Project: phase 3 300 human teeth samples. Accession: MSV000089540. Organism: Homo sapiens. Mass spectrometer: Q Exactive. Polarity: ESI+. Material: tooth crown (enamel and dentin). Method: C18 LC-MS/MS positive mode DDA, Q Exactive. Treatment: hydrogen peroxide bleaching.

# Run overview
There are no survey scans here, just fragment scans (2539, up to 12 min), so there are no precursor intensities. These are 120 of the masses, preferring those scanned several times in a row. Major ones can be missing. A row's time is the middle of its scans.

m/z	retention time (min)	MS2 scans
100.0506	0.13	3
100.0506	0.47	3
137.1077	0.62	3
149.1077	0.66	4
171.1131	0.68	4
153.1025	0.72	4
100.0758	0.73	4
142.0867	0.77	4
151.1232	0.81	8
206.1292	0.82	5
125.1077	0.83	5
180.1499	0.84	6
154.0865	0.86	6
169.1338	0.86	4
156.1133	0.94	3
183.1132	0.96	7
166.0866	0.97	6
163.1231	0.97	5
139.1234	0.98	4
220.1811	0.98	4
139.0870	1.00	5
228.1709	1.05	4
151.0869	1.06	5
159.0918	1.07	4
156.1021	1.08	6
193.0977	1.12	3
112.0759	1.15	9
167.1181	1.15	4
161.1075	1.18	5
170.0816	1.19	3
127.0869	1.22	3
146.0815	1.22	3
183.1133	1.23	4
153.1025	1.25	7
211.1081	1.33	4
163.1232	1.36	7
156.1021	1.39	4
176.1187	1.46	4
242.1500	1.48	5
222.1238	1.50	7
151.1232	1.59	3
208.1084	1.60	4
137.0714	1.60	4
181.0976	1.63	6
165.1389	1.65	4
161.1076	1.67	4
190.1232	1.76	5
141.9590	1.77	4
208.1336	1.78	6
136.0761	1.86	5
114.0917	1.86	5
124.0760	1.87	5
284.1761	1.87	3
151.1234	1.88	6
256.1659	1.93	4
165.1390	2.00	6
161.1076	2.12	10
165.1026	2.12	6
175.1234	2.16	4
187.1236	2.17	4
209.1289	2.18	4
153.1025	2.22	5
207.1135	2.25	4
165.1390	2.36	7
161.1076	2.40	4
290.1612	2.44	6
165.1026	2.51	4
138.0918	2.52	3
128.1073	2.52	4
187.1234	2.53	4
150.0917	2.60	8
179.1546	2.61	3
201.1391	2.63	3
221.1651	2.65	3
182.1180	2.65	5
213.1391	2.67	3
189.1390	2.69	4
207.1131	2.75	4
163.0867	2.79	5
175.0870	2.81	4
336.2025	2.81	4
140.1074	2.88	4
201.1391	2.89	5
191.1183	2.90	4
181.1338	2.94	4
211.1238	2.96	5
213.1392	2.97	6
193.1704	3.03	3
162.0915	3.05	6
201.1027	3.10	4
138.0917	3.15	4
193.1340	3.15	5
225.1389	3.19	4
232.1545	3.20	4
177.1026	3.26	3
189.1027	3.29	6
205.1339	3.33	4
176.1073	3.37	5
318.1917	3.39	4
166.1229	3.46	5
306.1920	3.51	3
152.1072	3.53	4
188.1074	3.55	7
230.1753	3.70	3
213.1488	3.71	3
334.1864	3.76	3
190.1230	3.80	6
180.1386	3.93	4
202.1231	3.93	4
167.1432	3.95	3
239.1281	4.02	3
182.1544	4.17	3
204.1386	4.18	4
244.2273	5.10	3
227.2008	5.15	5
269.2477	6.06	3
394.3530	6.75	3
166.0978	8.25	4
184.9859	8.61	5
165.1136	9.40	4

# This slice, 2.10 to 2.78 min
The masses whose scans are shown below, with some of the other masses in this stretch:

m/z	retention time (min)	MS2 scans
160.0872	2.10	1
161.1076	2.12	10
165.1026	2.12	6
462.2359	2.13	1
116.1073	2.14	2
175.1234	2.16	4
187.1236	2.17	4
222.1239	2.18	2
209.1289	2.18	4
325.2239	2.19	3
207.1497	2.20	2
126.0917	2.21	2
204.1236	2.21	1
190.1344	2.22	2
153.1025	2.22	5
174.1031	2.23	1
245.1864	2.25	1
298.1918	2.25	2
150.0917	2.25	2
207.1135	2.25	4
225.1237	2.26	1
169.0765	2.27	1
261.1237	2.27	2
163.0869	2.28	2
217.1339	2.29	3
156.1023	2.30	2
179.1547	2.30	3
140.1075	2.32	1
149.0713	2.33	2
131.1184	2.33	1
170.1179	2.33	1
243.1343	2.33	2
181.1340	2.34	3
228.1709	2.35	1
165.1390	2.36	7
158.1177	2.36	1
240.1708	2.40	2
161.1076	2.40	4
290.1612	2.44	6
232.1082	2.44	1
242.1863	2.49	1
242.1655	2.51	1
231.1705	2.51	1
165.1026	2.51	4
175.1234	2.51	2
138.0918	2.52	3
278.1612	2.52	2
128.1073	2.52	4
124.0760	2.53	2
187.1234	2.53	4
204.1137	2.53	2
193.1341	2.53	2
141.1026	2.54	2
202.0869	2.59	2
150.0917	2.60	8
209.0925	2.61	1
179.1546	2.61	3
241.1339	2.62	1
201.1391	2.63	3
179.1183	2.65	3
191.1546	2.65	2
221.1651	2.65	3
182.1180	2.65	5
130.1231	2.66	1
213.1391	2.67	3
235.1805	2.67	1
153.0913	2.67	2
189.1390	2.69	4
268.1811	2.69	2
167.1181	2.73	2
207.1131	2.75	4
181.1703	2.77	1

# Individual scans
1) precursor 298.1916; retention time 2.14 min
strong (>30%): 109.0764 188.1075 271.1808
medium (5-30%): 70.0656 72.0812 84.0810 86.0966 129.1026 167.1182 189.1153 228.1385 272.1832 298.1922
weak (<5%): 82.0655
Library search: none. Ranked ion formulas (unconfirmed): C18H24N3O+, score 0.74. The first would be C18H23N3O as [M+H]+. Precursor loses HCN to 271.1808. Low-mass fragments fit 167.1182 C9H15N2O+, 109.0764 C6H9N2+, 86.0966 C5H12N+, 84.0810 C5H10N+, 70.0656 C4H8N+. Commonly read as 84.0810 (lysine or pipecolate immonium), 70.0656 (proline immonium), though other structures fit.

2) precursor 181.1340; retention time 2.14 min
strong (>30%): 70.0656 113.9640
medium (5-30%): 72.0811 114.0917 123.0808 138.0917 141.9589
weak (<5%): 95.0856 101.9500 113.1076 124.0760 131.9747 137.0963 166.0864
Best ion formula, uncertain: C10H17N2O+. (p = 0.75)

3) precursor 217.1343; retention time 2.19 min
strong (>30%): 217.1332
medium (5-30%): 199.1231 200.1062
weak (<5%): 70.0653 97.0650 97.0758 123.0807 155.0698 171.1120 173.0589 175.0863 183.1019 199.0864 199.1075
Likely formula C13H16N2O ([M+H]+, ion C13H17N2O+). (p = 0.75)

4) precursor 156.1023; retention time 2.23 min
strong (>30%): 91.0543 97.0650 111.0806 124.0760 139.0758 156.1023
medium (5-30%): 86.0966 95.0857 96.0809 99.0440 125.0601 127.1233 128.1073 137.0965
Likely formula C8H13NO2 ([M+H]+, ion C8H14NO2+). (p = 0.81)

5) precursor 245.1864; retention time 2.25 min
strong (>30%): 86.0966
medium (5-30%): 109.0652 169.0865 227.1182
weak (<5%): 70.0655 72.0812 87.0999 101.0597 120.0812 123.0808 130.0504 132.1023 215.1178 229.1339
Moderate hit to Leucylleucine, CC(C)CC(N)C(=O)NC(CC(C)C)C(=O)O; C12H24N2O3 as [M+H]+. The formula is firmer than the structure. Alternative with the same formula: H-Leu-Ile-OH (CCC(C)C(NC(=O)C(N)CC(C)C)C(=O)O). (Carboxylic acids and derivatives)

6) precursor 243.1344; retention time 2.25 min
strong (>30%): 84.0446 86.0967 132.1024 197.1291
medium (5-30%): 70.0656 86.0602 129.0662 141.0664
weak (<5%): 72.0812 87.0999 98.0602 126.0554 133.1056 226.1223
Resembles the [M+H]+ spectrum of Pyroglutamylvaline (CC(C)C(NC(=O)C1CCC(=O)N1)C(=O)O, m/z 229.1183); the precursor differs by +CH2. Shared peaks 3, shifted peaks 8. Ion C11H19N2O4+, neutral C11H18N2O4. Suggests one more CH2 (methylated form or homolog). The link is tentative.

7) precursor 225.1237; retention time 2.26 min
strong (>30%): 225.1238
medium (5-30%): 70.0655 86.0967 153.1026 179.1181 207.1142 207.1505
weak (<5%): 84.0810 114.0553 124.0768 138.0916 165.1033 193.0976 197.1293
Composition C11H17N2O3+; not identified further. (p = 0.99)

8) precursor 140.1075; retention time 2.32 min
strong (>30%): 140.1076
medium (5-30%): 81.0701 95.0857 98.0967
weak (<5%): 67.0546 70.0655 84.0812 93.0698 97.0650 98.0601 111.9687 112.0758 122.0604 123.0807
Composition C8H14NO+; not identified further. (p = 0.99)

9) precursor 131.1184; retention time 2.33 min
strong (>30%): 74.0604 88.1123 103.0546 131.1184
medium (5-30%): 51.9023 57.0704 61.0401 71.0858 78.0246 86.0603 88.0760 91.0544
Likely formula C6H14N2O ([M+H]+, ion C6H15N2O+). (p = 0.94). Likely class: Organic carbonic acids and derivatives.
Chance of each structure for C6H14N2O [M+H]+:
pentylurea, CCCCCNC(N)=O, p=0.20
3-methylbutylurea, CC(C)CCNC(N)=O, p=0.04
other, p=0.76

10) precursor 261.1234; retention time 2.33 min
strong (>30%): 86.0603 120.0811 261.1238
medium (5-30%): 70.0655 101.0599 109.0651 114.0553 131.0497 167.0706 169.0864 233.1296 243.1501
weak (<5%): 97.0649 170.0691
Composition C14H17N2O3+; not identified further. (p = 1.00) Likely class: Carboxylic acids and derivatives.

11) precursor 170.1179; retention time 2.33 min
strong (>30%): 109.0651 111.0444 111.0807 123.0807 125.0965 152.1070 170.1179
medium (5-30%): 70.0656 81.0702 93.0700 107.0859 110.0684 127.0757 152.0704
Composition C9H16NO2+; not identified further. (p = 1.00)

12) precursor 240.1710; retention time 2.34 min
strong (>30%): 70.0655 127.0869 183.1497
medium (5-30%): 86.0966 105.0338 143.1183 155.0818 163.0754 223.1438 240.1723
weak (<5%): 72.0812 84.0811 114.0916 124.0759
Composition C12H22N3O2+; not identified further. (p = 0.99) Likely class: Carboxylic acids and derivatives.

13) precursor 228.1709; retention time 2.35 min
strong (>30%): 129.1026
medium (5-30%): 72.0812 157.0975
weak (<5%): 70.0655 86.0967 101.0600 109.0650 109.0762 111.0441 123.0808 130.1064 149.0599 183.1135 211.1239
Best ion formula, uncertain: C11H22N3O2+. (p = 0.76) Likely class: Carboxylic acids and derivatives.

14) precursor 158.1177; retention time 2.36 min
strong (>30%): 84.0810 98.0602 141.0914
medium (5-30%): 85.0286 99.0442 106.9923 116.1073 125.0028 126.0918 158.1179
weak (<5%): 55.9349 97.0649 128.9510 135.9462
Composition C8H16NO2+; not identified further. (p = 0.99)

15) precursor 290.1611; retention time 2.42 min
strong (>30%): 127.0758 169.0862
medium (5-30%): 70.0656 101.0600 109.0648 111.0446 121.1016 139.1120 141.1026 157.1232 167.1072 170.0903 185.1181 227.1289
Composition C13H24NO6+; not identified further. (p = 0.99)

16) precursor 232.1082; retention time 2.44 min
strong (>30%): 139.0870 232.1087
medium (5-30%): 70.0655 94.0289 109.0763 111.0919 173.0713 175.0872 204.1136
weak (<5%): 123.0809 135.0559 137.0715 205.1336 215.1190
Likely formula C12H13N3O2 ([M+H]+, ion C12H14N3O2+). (p = 0.95)

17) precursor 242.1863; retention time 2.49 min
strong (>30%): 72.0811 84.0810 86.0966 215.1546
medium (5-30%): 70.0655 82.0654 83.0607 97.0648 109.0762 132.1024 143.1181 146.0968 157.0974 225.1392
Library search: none. No confident formula. Low-mass fragments fit 86.0966 C5H12N+, 84.0810 C5H10N+, 83.0607 C4H7N2+, 72.0811 C4H10N+, 70.0655 C4H8N+. Commonly read as 86.0966 (leucine or isoleucine immonium), 84.0810 (lysine or pipecolate immonium), 70.0655 (proline immonium), though other structures fit.

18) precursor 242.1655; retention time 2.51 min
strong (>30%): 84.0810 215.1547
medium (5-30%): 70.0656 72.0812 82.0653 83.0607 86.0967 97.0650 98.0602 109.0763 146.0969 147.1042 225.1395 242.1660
Best ion formula, uncertain: C15H20N3+. (p = 0.55)

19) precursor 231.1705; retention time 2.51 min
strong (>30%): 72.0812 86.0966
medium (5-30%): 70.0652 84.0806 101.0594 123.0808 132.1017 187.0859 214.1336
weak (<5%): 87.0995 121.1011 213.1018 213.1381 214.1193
C11H22N2O3, [M+H]+: ValylIsoleucine or an isomer (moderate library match). CCC(C)C(NC(=O)C(N)C(C)C)C(=O)O. Compound class: Organic acids and derivatives > Carboxylic acids and derivatives.

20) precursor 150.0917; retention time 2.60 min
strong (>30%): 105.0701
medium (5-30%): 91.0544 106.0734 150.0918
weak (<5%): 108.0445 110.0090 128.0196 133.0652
Composition C9H12NO+; not identified further. (p = 1.00) Likely class: Benzene and substituted derivatives.

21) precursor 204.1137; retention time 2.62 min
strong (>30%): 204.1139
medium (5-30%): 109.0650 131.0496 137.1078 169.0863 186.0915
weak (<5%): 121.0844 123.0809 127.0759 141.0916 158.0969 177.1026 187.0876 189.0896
Composition C11H14N3O+; not identified further. (p = 0.91)

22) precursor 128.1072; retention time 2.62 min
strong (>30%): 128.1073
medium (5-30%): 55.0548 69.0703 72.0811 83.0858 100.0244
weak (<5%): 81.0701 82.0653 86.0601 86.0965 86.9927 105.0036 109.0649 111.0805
Composition C7H14NO+; not identified further. (p = 0.98)

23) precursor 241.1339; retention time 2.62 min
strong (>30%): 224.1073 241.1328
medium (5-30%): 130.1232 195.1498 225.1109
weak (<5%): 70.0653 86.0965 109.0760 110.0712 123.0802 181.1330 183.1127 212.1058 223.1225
Composition C15H17N2O+; not identified further. (p = 1.00)

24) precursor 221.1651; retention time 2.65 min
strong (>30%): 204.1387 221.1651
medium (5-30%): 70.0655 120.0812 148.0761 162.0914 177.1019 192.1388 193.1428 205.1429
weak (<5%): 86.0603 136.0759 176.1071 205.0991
Likely formula C13H20N2O ([M+H]+, ion C13H21N2O+). (p = 0.87)

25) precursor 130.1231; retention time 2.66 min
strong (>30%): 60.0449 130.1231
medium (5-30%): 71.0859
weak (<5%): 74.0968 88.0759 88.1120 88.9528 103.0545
Likely formula C7H15NO ([M+H]+, ion C7H16NO+). (p = 0.97).
Chance of each structure for C7H15NO [M+H]+:
N-pentylacetamide, CCCCCNC(C)=O, p=0.07
N-(3-Methylbutyl)acetamide, CC(=O)NCCC(C)C, p=0.04
other, p=0.89

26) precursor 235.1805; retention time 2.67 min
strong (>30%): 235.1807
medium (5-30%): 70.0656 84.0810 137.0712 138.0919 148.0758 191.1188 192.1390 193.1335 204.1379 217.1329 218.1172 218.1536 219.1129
Likely formula C14H22N2O ([M+H]+, ion C14H23N2O+). (p = 0.83)

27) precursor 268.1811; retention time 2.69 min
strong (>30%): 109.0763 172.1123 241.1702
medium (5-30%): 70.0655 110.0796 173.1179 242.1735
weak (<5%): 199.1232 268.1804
Composition C17H22N3+; not identified further. (p = 0.99)

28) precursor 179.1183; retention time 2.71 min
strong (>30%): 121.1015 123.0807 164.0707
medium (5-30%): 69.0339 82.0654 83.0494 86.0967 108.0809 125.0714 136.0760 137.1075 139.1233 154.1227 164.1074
Composition C10H15N2O+; not identified further. (p = 0.93)

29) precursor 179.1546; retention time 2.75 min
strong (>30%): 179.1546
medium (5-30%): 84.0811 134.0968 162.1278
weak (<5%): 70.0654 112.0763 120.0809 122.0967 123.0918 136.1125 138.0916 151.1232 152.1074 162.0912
Composition C11H19N2+; not identified further. (p = 0.99)

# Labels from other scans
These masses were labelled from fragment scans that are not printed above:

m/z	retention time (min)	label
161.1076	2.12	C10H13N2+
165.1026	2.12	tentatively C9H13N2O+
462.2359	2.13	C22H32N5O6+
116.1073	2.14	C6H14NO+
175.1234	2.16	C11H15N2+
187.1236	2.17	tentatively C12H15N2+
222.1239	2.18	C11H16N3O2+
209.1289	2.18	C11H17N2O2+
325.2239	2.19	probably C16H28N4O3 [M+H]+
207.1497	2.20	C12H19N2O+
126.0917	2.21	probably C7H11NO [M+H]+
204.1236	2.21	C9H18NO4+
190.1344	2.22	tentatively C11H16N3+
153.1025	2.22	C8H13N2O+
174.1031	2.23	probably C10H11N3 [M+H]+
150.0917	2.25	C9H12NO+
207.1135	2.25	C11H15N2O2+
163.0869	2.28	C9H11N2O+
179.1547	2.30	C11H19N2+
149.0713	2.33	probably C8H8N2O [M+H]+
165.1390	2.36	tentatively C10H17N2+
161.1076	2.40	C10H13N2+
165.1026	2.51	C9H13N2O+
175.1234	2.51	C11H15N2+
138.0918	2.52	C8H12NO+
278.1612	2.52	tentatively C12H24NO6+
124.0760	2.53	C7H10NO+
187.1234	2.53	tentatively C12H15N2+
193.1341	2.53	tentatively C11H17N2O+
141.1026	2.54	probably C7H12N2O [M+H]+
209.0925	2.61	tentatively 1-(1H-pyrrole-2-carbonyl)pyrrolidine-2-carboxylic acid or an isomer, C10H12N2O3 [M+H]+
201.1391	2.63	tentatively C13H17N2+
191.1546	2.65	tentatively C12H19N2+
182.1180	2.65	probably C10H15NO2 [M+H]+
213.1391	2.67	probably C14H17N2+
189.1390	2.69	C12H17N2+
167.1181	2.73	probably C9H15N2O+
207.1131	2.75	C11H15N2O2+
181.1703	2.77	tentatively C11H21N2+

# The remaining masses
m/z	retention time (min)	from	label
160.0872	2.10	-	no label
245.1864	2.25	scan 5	tentatively Leucylleucine or an isomer, C12H24N2O3 [M+H]+
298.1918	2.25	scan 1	no label
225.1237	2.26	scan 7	C11H17N2O3+
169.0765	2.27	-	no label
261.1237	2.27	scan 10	C14H17N2O3+
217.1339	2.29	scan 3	probably C13H16N2O [M+H]+
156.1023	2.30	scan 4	probably C8H13NO2 [M+H]+
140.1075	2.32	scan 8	C8H14NO+
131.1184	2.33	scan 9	probably C6H14N2O [M+H]+
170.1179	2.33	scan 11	C9H16NO2+
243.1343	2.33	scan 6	probably C11H18N2O4 [M+H]+
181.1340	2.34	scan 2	tentatively C10H17N2O+
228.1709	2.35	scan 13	tentatively C11H22N3O2+
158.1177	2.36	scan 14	C8H16NO2+
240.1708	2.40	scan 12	C12H22N3O2+
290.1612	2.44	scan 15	C13H24NO6+
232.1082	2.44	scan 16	probably C12H13N3O2 [M+H]+
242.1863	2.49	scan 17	no label
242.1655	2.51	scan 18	tentatively C15H20N3+
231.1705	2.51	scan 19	tentatively ValylIsoleucine or an isomer, C11H22N2O3 [M+H]+
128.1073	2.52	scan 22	C7H14NO+
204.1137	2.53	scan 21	C11H14N3O+
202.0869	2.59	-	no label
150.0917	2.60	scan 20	C9H12NO+
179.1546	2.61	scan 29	C11H19N2+
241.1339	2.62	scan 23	C15H17N2O+
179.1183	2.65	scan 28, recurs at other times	C10H15N2O+ (perhaps background, or a peak's tail)
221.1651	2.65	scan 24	probably C13H20N2O [M+H]+
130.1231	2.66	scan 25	probably C7H15NO [M+H]+
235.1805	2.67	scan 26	probably C14H22N2O [M+H]+
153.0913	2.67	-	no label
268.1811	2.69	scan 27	C17H22N3+